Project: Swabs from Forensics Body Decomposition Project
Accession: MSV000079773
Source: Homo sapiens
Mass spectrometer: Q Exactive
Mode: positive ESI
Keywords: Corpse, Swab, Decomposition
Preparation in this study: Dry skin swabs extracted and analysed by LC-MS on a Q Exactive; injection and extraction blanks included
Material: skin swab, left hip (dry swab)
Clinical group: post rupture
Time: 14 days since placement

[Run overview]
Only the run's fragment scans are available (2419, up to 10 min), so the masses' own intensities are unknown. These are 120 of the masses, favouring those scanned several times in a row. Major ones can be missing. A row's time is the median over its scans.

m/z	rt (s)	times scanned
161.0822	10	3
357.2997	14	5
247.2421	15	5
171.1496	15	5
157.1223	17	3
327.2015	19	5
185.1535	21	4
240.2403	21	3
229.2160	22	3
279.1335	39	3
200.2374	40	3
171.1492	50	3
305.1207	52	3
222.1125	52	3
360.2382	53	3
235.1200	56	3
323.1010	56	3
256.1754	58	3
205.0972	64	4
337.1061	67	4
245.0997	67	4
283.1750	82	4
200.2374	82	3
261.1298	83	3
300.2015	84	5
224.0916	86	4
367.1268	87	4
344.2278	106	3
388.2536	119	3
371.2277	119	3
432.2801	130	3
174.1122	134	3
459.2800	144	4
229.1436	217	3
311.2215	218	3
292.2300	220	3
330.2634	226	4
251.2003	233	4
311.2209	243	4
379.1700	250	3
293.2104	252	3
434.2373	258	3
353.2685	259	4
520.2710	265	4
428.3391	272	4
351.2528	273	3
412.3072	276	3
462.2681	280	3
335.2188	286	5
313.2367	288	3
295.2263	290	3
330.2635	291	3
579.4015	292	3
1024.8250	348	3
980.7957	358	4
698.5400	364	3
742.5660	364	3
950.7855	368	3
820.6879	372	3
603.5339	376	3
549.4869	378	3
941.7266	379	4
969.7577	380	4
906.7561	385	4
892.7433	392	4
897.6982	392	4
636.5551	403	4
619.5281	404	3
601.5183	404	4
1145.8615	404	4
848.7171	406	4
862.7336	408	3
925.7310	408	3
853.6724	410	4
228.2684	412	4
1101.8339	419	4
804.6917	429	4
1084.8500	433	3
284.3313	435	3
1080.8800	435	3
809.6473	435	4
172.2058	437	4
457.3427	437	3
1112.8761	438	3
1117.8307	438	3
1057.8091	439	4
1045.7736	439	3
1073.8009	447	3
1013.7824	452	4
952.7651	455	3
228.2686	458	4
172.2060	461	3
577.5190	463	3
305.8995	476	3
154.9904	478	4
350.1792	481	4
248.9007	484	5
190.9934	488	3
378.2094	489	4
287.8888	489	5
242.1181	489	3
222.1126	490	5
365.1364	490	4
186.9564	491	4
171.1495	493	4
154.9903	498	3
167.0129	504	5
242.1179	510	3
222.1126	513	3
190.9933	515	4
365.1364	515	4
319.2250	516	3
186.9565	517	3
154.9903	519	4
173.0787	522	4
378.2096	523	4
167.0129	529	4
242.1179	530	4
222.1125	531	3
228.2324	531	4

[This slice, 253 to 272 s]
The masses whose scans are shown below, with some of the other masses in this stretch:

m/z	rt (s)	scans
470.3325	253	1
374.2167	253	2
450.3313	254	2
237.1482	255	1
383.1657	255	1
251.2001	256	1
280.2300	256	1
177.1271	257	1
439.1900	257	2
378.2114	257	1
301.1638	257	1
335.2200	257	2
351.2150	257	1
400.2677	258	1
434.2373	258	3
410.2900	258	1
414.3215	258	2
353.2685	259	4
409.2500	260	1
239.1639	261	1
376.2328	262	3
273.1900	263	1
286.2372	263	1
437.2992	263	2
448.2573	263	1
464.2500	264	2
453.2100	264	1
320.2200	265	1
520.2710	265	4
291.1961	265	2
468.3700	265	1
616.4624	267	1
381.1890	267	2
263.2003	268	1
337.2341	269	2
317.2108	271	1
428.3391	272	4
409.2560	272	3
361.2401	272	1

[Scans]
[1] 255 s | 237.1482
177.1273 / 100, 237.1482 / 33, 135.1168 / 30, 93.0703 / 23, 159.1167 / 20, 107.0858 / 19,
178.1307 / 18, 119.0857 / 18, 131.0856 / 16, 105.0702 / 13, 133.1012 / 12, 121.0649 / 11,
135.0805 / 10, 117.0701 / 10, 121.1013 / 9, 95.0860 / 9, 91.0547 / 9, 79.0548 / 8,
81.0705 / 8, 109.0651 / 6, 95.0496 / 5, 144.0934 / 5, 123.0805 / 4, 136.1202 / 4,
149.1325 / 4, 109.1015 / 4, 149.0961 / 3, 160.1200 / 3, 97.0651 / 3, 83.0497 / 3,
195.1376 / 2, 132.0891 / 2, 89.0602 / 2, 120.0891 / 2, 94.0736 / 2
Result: Level 3: related to the [M+H]+ ion of 3a-hydroxy-3,5a,9-trimethyl-2H,3H,3aH,4H,5H,5aH,6H,7H,8H,9bH-naphtho[1,2-b]furan-2-one, CC1=C2C3OC(=O)C(C)C3(O)CCC2(C)CCC1, with -CH2 (-14.0157 Da). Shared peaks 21, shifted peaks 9. Likely C14H20O3, observed as [M+H]+. Treat the relationship as a lead only.
Peaks:
- m/z 79.0548 C6H7+
- m/z 81.0705 C6H9+
- m/z 91.0547 C7H7+
- m/z 93.0703 C7H9+
- m/z 95.0496 C6H7O+
- m/z 95.0860 C7H11+
- m/z 105.0702 C8H9+
- m/z 107.0858 C8H11+
- m/z 109.0651 C7H9O+
- m/z 109.1015 C8H13+
- m/z 117.0701 C9H9+
- m/z 119.0857 C9H11+
- m/z 121.0649 C8H9O+
- m/z 123.0805 C8H11O+
- m/z 131.0856 C10H11+
- m/z 135.0805 C9H11O+
- m/z 135.1168 C10H15+
- m/z 149.0961 C10H13O+
- m/z 149.1325 C11H17+
- m/z 159.1167 C12H15+
- m/z 177.1273 C12H17O+
- m/z 237.1482 C14H21O3+ (precursor)

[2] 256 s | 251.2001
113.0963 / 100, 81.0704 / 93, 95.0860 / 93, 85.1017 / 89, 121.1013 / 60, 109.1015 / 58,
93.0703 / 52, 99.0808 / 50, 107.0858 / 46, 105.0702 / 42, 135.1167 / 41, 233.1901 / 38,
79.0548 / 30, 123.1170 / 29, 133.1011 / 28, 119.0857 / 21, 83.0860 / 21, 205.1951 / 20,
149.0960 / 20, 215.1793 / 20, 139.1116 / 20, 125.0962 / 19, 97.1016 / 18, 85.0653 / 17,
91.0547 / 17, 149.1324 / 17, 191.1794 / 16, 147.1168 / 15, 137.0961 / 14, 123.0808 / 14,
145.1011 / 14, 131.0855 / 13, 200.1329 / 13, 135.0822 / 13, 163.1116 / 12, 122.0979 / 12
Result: Neutral losses: H2O to 233.1901, 2 H2O to 215.1793, CH2O2 to 205.1951, C2H4O2 to 191.1794. Small ions: 149.1324 C11H17+, 147.1168 C11H15+, 135.1167 C10H15+, 123.1170 C9H15+, 123.0808 C8H11O+, 119.0857 C9H11+, 113.0963 C7H13O+, 109.1015 C8H13+, 107.0858 C8H11+, 105.0702 C8H9+, 99.0808 C6H11O+, 97.1016 C7H13+, 95.0860 C7H11+, 93.0703 C7H9+, 91.0547 C7H7+, 85.1017 C6H13+, 85.0653 C5H9O+, 83.0860 C6H11+, 81.0704 C6H9+, 79.0548 C6H7+. Often a marker: 91.0547 (benzyl or tropylium); isomers are possible.

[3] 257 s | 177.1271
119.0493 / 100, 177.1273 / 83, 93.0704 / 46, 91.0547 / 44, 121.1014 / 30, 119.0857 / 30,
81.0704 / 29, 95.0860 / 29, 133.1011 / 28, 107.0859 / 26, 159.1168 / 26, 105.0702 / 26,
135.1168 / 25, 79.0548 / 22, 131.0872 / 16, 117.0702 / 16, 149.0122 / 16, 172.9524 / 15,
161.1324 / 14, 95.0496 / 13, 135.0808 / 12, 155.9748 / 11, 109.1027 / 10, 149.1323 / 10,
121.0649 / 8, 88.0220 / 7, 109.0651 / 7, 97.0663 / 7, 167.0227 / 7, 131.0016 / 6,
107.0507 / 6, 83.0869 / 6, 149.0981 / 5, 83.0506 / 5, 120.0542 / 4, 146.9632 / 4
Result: Ion formula C12H17O+; adduct and structure open. (p = 1.00).
Peaks:
- m/z 79.0548 C6H7+
- m/z 81.0704 C6H9+
- m/z 91.0547 C7H7+
- m/z 93.0704 C7H9+
- m/z 95.0496 C6H7O+
- m/z 95.0860 C7H11+
- m/z 105.0702 C8H9+
- m/z 107.0859 C8H11+
- m/z 109.0651 C7H9O+
- m/z 117.0702 C9H9+
- m/z 119.0493 C8H7O+
- m/z 119.0857 C9H11+
- m/z 121.0649 C8H9O+
- m/z 135.0808 C9H11O+
- m/z 135.1168 C10H15+
- m/z 149.1323 C11H17+
- m/z 159.1168 C12H15+
- m/z 177.1273 C12H17O+ (precursor)

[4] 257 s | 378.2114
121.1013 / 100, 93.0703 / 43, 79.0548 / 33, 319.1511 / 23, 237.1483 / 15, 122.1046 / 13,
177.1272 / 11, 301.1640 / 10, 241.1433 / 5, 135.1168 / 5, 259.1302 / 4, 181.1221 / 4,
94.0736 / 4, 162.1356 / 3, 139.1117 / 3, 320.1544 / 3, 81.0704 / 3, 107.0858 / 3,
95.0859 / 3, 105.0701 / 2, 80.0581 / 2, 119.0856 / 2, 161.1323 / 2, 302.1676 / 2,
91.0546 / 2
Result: Likely formula C17H28O8 ([M+NH4]+, ion C17H32NO8+). (p = 0.99). Class: Carboxylic acids and derivatives.
Chance of each structure for C17H28O8 [M+NH4]+:
- 4,6,8-triacetyloxynonan-2-yl acetate, CC(=O)OC(C)CC(CC(CC(C)OC(C)=O)OC(C)=O)OC(C)=O: 21%
- [5-acetyloxy-3,3-bis(2-acetyloxyethyl)pentyl] acetate, CC(=O)OCCC(CCOC(C)=O)(CCOC(C)=O)CCOC(C)=O: 14%
- [(2R,3R,4R,5S)-3,4,5-triacetyloxynonan-2-yl] acetate, CCCCC(OC(C)=O)C(OC(C)=O)C(OC(C)=O)C(C)OC(C)=O: 6%
- not listed: 59%
Peaks:
- m/z 79.0548 C6H7+
- m/z 93.0703 C7H9+
- m/z 135.1168 C10H15+
- m/z 177.1272 C12H17O+
- m/z 181.1221 C11H17O2+
- m/z 237.1483 C14H21O3+
- m/z 241.1433 C13H21O4+
- m/z 301.1640 C15H25O6+

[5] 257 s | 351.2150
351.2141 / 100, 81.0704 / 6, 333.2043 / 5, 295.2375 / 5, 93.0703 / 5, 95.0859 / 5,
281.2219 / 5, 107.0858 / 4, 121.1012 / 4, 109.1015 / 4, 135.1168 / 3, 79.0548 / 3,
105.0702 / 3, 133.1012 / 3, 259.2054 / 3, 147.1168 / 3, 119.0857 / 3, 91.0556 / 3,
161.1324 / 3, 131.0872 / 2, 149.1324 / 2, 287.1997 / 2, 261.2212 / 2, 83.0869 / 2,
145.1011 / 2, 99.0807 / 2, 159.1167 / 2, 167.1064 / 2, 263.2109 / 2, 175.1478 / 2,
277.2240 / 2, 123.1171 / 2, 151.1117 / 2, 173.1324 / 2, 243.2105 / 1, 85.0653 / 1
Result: Neutral losses: CH2O2 + H2O to 287.1997. Small ions: 173.1324 C13H17+, 161.1324 C12H17+, 159.1167 C12H15+, 149.1324 C11H17+, 147.1168 C11H15+, 145.1011 C11H13+, 135.1168 C10H15+, 123.1171 C9H15+, 119.0857 C9H11+, 109.1015 C8H13+, 107.0858 C8H11+, 105.0702 C8H9+, 99.0807 C6H11O+, 95.0859 C7H11+, 93.0703 C7H9+, 85.0653 C5H9O+, 81.0704 C6H9+, 79.0548 C6H7+.

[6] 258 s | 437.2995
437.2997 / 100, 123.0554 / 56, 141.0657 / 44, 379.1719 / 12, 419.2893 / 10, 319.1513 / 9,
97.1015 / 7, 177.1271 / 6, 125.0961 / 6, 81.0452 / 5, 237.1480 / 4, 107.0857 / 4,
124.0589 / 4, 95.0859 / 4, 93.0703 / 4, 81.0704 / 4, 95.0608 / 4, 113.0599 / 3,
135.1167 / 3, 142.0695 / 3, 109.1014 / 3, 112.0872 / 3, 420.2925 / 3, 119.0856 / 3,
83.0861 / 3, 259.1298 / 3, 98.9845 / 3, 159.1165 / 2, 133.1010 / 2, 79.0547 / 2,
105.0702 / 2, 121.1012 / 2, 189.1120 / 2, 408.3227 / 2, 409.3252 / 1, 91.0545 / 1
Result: Likely formula C24H40N2O5 ([M+H]+, ion C24H41N2O5+). (p = 0.74).
Peaks:
- m/z 81.0452 C4H5N2+
- m/z 81.0704 C6H9+
- m/z 83.0861 C6H11+
- m/z 93.0703 C7H9+
- m/z 95.0608 C5H7N2+
- m/z 95.0859 C7H11+
- m/z 97.1015 C7H13+
- m/z 107.0857 C8H11+
- m/z 109.1014 C8H13+
- m/z 113.0599 C6H9O2+
- m/z 119.0856 C9H11+
- m/z 123.0554 C6H7N2O+
- m/z 125.0961 C8H13O+
- m/z 135.1167 C10H15+
- m/z 141.0657 C6H9N2O2+
- m/z 177.1271 C12H17O+
- m/z 237.1480 C14H21O3+
- m/z 259.1298 C11H19N2O5+
- m/z 419.2893 C24H39N2O4+
- m/z 437.2997 C24H41N2O5+ (precursor)

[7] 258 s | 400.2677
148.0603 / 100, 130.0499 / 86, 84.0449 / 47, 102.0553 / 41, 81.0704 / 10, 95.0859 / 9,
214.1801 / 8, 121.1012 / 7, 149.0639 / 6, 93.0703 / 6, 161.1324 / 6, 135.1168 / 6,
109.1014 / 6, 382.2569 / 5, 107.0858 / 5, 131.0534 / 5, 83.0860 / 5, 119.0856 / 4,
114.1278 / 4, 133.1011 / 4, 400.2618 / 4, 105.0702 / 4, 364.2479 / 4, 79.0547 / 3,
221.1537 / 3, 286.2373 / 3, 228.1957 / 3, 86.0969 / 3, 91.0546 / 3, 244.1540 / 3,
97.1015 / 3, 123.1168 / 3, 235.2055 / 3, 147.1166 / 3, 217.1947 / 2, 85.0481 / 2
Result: Likely formula C21H37NO6 ([M+H]+, ion C21H38NO6+). (p = 0.94). Class: Carboxylic acids and derivatives.
Peaks:
- m/z 81.0704 C6H9+
- m/z 83.0860 C6H11+
- m/z 84.0449 C4H6NO+
- m/z 93.0703 C7H9+
- m/z 95.0859 C7H11+
- m/z 102.0553 C4H8NO2+
- m/z 105.0702 C8H9+
- m/z 107.0858 C8H11+
- m/z 109.1014 C8H13+
- m/z 114.1278 C7H16N+
- m/z 119.0856 C9H11+
- m/z 130.0499 C5H8NO3+
- m/z 135.1168 C10H15+
- m/z 148.0603 C5H10NO4+
- m/z 161.1324 C12H17+
- m/z 214.1801 C12H24NO2+

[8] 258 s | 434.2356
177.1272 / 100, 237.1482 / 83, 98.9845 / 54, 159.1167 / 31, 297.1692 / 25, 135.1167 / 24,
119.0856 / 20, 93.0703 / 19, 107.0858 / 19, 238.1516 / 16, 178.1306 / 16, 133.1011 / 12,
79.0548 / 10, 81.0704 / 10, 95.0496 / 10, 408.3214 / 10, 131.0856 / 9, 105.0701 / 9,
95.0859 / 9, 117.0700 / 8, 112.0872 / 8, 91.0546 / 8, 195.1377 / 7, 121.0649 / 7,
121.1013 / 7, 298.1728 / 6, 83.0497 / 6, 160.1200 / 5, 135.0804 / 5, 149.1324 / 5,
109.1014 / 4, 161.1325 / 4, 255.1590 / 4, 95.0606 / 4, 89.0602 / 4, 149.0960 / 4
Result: Likely formula C20H32O9 ([M+NH4]+, ion C20H36NO9+). (p = 0.97).
Peaks:
- m/z 79.0548 C6H7+
- m/z 81.0704 C6H9+
- m/z 83.0497 C5H7O+
- m/z 91.0546 C7H7+
- m/z 93.0703 C7H9+
- m/z 95.0496 C6H7O+
- m/z 95.0859 C7H11+
- m/z 105.0701 C8H9+
- m/z 107.0858 C8H11+
- m/z 109.1014 C8H13+
- m/z 117.0700 C9H9+
- m/z 119.0856 C9H11+
- m/z 121.0649 C8H9O+
- m/z 131.0856 C10H11+
- m/z 135.0804 C9H11O+
- m/z 135.1167 C10H15+
- m/z 149.1324 C11H17+
- m/z 159.1167 C12H15+
- m/z 161.1325 C12H17+
- m/z 177.1272 C12H17O+
- m/z 195.1377 C12H19O2+
- m/z 237.1482 C14H21O3+
- m/z 255.1590 C14H23O4+
- m/z 297.1692 C16H25O5+

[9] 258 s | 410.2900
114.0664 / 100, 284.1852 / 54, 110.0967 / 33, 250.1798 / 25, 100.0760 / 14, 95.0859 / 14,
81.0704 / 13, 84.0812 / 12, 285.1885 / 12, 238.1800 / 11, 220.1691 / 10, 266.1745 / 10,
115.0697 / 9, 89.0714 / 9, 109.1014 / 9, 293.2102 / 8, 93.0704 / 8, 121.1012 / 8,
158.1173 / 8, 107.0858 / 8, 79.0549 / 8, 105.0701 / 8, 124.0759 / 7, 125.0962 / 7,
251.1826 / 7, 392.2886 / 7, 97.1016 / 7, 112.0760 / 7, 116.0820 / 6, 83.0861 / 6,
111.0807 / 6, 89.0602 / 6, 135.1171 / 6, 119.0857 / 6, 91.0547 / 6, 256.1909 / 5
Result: Small ions: 135.1171 C10H15+, 119.0857 C9H11+, 116.0820 C4H10N3O+, 114.0664 C4H8N3O+, 112.0760 C6H10NO+, 111.0807 C7H11O+, 110.0967 C7H12N+, 109.1014 C8H13+, 107.0858 C8H11+, 105.0701 C8H9+, 100.0760 C5H10NO+, 97.1016 C7H13+, 95.0859 C7H11+, 93.0704 C7H9+, 91.0547 C7H7+, 89.0714 C3H9N2O+, 89.0602 C4H9O2+, 84.0812 C5H10N+, 83.0861 C6H11+, 81.0704 C6H9+, 79.0549 C6H7+.

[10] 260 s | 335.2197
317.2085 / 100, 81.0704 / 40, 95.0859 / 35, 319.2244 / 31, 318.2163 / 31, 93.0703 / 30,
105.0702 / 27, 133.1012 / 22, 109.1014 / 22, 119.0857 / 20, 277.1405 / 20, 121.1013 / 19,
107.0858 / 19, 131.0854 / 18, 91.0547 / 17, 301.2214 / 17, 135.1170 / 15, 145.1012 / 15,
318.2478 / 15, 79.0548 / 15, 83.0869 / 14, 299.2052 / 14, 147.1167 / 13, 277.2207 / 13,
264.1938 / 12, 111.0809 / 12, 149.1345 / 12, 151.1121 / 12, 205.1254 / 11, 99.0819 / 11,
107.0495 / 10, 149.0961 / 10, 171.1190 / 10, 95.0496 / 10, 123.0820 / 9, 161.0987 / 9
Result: Ranked ion formulas (unconfirmed): C18H32NaO4+ 0.12. Small ions: 151.1121 C10H15O+, 147.1167 C11H15+, 135.1170 C10H15+, 131.0854 C10H11+, 119.0857 C9H11+, 111.0809 C7H11O+, 109.1014 C8H13+, 107.0858 C8H11+, 107.0495 C7H7O+, 105.0702 C8H9+, 95.0859 C7H11+, 95.0496 C6H7O+, 93.0703 C7H9+, 91.0547 C7H7+, 81.0704 C6H9+, 79.0548 C6H7+. Often a marker: 91.0547 (benzyl or tropylium); isomers are possible.

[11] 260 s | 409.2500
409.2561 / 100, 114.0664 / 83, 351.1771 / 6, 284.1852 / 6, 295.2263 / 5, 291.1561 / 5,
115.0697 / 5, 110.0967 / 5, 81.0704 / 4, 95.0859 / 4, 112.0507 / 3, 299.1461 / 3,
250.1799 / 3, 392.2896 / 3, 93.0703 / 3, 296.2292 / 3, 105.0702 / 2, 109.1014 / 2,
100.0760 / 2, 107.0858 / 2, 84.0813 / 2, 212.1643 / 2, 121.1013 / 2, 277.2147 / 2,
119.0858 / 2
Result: Small ions: 114.0664 C4H8N3O+, 110.0967 C7H12N+.

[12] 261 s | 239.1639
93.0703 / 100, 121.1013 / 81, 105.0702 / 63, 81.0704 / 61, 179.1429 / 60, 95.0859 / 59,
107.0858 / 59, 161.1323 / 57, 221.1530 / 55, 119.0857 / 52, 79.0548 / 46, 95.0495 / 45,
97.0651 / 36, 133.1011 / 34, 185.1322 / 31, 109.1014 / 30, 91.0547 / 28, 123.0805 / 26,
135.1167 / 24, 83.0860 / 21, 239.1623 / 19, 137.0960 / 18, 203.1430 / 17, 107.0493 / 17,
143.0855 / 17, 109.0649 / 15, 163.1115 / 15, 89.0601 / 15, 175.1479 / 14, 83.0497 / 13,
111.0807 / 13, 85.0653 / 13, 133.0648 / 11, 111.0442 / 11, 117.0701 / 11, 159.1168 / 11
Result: Ion formula C14H23O3+; adduct and structure open. (p = 1.00).
Peaks:
- m/z 79.0548 C6H7+
- m/z 81.0704 C6H9+
- m/z 83.0497 C5H7O+
- m/z 83.0860 C6H11+
- m/z 85.0653 C5H9O+
- m/z 91.0547 C7H7+
- m/z 93.0703 C7H9+
- m/z 95.0495 C6H7O+
- m/z 95.0859 C7H11+
- m/z 97.0651 C6H9O+
- m/z 105.0702 C8H9+
- m/z 107.0493 C7H7O+
- m/z 107.0858 C8H11+
- m/z 109.0649 C7H9O+
- m/z 109.1014 C8H13+
- m/z 111.0442 C6H7O2+
- m/z 111.0807 C7H11O+
- m/z 117.0701 C9H9+
- m/z 119.0857 C9H11+
- m/z 123.0805 C8H11O+
- m/z 135.1167 C10H15+
- m/z 137.0960 C9H13O+
- m/z 143.0855 C11H11+
- m/z 159.1168 C12H15+
- m/z 161.1323 C12H17+
- m/z 163.1115 C11H15O+
- m/z 175.1479 C13H19+
- m/z 179.1429 C12H19O+
- m/z 185.1322 C14H17+
- m/z 203.1430 C14H19O+
- m/z 221.1530 C14H21O2+
- m/z 239.1623 C14H23O3+ (precursor)

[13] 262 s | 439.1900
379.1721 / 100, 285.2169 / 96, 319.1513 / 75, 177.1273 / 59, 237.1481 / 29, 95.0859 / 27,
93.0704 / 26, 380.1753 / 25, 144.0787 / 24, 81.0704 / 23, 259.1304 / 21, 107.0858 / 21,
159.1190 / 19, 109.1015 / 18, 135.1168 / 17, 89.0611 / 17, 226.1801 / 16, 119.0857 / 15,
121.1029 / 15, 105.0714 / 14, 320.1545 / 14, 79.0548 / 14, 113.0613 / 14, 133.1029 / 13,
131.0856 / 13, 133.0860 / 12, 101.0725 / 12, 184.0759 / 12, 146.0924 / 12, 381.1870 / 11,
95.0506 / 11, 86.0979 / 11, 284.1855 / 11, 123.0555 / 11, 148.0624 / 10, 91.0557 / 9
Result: Neutral losses: C2H4O2 to 379.1721. Small ions: 146.0924 C5H12N3O2+, 135.1168 C10H15+, 131.0856 C10H11+, 119.0857 C9H11+, 109.1015 C8H13+, 107.0858 C8H11+, 95.0859 C7H11+, 93.0704 C7H9+, 81.0704 C6H9+, 79.0548 C6H7+.

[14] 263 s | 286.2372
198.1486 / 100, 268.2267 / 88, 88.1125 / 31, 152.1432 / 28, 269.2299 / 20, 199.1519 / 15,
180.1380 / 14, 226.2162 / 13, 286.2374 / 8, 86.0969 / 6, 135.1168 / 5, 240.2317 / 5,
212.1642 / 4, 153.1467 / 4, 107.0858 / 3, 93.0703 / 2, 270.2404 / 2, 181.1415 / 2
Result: Likely formula C16H31NO3 ([M+H]+, ion C16H32NO3+). (p = 0.99).
Chance of each structure for C16H31NO3 [M+H]+:
- CCCCCNC(=O)CCCCCCCCCC(=O)O (in silico): 6%
- CCC(C)CNC(=O)CCCCCCCCCC(=O)O (in silico): 4%
- not listed: 90%
Peaks:
- m/z 86.0969 C5H12N+
- m/z 88.1125 C5H14N+
- m/z 135.1168 C10H15+
- m/z 152.1432 C10H18N+
- m/z 198.1486 C11H20NO2+
- m/z 212.1642 C12H22NO2+
- m/z 226.2162 C14H28NO+
- m/z 240.2317 C15H30NO+
- m/z 268.2267 C16H30NO2+
- m/z 286.2374 C16H32NO3+ (precursor)

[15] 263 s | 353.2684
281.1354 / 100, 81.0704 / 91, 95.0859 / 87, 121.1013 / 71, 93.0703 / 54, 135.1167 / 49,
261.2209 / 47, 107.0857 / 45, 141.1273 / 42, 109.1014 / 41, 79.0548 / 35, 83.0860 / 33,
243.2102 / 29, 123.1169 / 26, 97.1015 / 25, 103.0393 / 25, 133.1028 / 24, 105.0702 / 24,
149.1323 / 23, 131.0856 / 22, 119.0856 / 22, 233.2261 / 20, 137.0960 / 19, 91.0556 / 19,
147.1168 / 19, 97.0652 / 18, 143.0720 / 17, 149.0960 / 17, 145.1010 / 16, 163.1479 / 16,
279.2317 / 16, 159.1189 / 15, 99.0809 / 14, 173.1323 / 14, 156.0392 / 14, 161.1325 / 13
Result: Small ions: 163.1479 C12H19+, 161.1325 C12H17+, 149.1323 C11H17+, 147.1168 C11H15+, 145.1010 C11H13+, 135.1167 C10H15+, 131.0856 C10H11+, 123.1169 C9H15+, 119.0856 C9H11+, 109.1014 C8H13+, 107.0857 C8H11+, 105.0702 C8H9+, 103.0393 C4H7O3+, 99.0809 C6H11O+, 97.1015 C7H13+, 97.0652 C6H9O+, 95.0859 C7H11+, 93.0703 C7H9+, 83.0860 C6H11+, 81.0704 C6H9+, 79.0548 C6H7+.

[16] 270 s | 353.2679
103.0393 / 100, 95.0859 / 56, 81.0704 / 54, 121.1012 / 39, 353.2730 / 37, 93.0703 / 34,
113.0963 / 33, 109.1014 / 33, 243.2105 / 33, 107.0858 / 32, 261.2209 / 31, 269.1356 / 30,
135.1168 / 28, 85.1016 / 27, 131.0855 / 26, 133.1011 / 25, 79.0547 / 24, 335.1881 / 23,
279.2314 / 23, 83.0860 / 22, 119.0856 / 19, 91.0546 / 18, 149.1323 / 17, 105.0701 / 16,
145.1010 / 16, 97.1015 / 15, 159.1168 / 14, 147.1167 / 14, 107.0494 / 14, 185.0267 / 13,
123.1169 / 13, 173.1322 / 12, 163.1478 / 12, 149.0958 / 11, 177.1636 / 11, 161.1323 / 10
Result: Ion formula C21H37O4+; adduct and structure open. (p = 1.00).
Peaks:
- m/z 79.0547 C6H7+
- m/z 81.0704 C6H9+
- m/z 83.0860 C6H11+
- m/z 85.1016 C6H13+
- m/z 91.0546 C7H7+
- m/z 93.0703 C7H9+
- m/z 95.0859 C7H11+
- m/z 97.1015 C7H13+
- m/z 103.0393 C4H7O3+
- m/z 105.0701 C8H9+
- m/z 107.0494 C7H7O+
- m/z 107.0858 C8H11+
- m/z 109.1014 C8H13+
- m/z 113.0963 C7H13O+
- m/z 119.0856 C9H11+
- m/z 123.1169 C9H15+
- m/z 131.0855 C10H11+
- m/z 135.1168 C10H15+
- m/z 145.1010 C11H13+
- m/z 147.1167 C11H15+
- m/z 149.0958 C10H13O+
- m/z 149.1323 C11H17+
- m/z 159.1168 C12H15+
- m/z 161.1323 C12H17+
- m/z 163.1478 C12H19+
- m/z 173.1322 C13H17+
- m/z 177.1636 C13H21+
- m/z 243.2105 C18H27+
- m/z 261.2209 C18H29O+
- m/z 279.2314 C18H31O2+
- m/z 353.2730 C21H37O4+ (precursor)

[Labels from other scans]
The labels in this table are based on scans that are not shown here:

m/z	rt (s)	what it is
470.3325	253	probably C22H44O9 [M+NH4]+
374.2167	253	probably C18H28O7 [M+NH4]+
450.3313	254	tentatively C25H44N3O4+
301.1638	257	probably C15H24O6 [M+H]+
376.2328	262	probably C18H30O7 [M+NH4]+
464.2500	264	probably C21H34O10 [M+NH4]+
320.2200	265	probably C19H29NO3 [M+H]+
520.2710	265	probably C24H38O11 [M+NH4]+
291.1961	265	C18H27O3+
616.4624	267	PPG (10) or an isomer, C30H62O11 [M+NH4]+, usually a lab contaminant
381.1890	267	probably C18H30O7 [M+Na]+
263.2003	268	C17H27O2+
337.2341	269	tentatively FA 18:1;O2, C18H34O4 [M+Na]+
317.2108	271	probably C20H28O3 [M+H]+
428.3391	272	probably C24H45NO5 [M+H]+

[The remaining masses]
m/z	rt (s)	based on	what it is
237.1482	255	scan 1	probably C14H20O3 [M+H]+
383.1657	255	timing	probably [M+Na]+ of the molecule that gives 378.2114 (C17H28O8)
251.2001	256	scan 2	not assigned
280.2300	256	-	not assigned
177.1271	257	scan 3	C12H17O+
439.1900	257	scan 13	not assigned
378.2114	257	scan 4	probably C17H28O8 [M+NH4]+
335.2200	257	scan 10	not assigned
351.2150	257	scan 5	not assigned
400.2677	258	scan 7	probably C21H37NO6 [M+H]+
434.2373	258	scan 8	probably C20H32O9 [M+NH4]+
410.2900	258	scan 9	not assigned
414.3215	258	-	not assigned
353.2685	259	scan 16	C21H37O4+
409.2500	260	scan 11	not assigned
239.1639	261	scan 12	C14H23O3+
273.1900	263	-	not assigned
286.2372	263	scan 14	probably C16H31NO3 [M+H]+
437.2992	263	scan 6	probably C24H40N2O5 [M+H]+
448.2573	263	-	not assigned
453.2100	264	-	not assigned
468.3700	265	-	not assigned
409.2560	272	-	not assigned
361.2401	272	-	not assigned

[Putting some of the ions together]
- At 257 s, 2 masses probably come from one molecule, C17H28O8: 378.2114 [M+NH4]+ and 383.1657 [M+Na]+.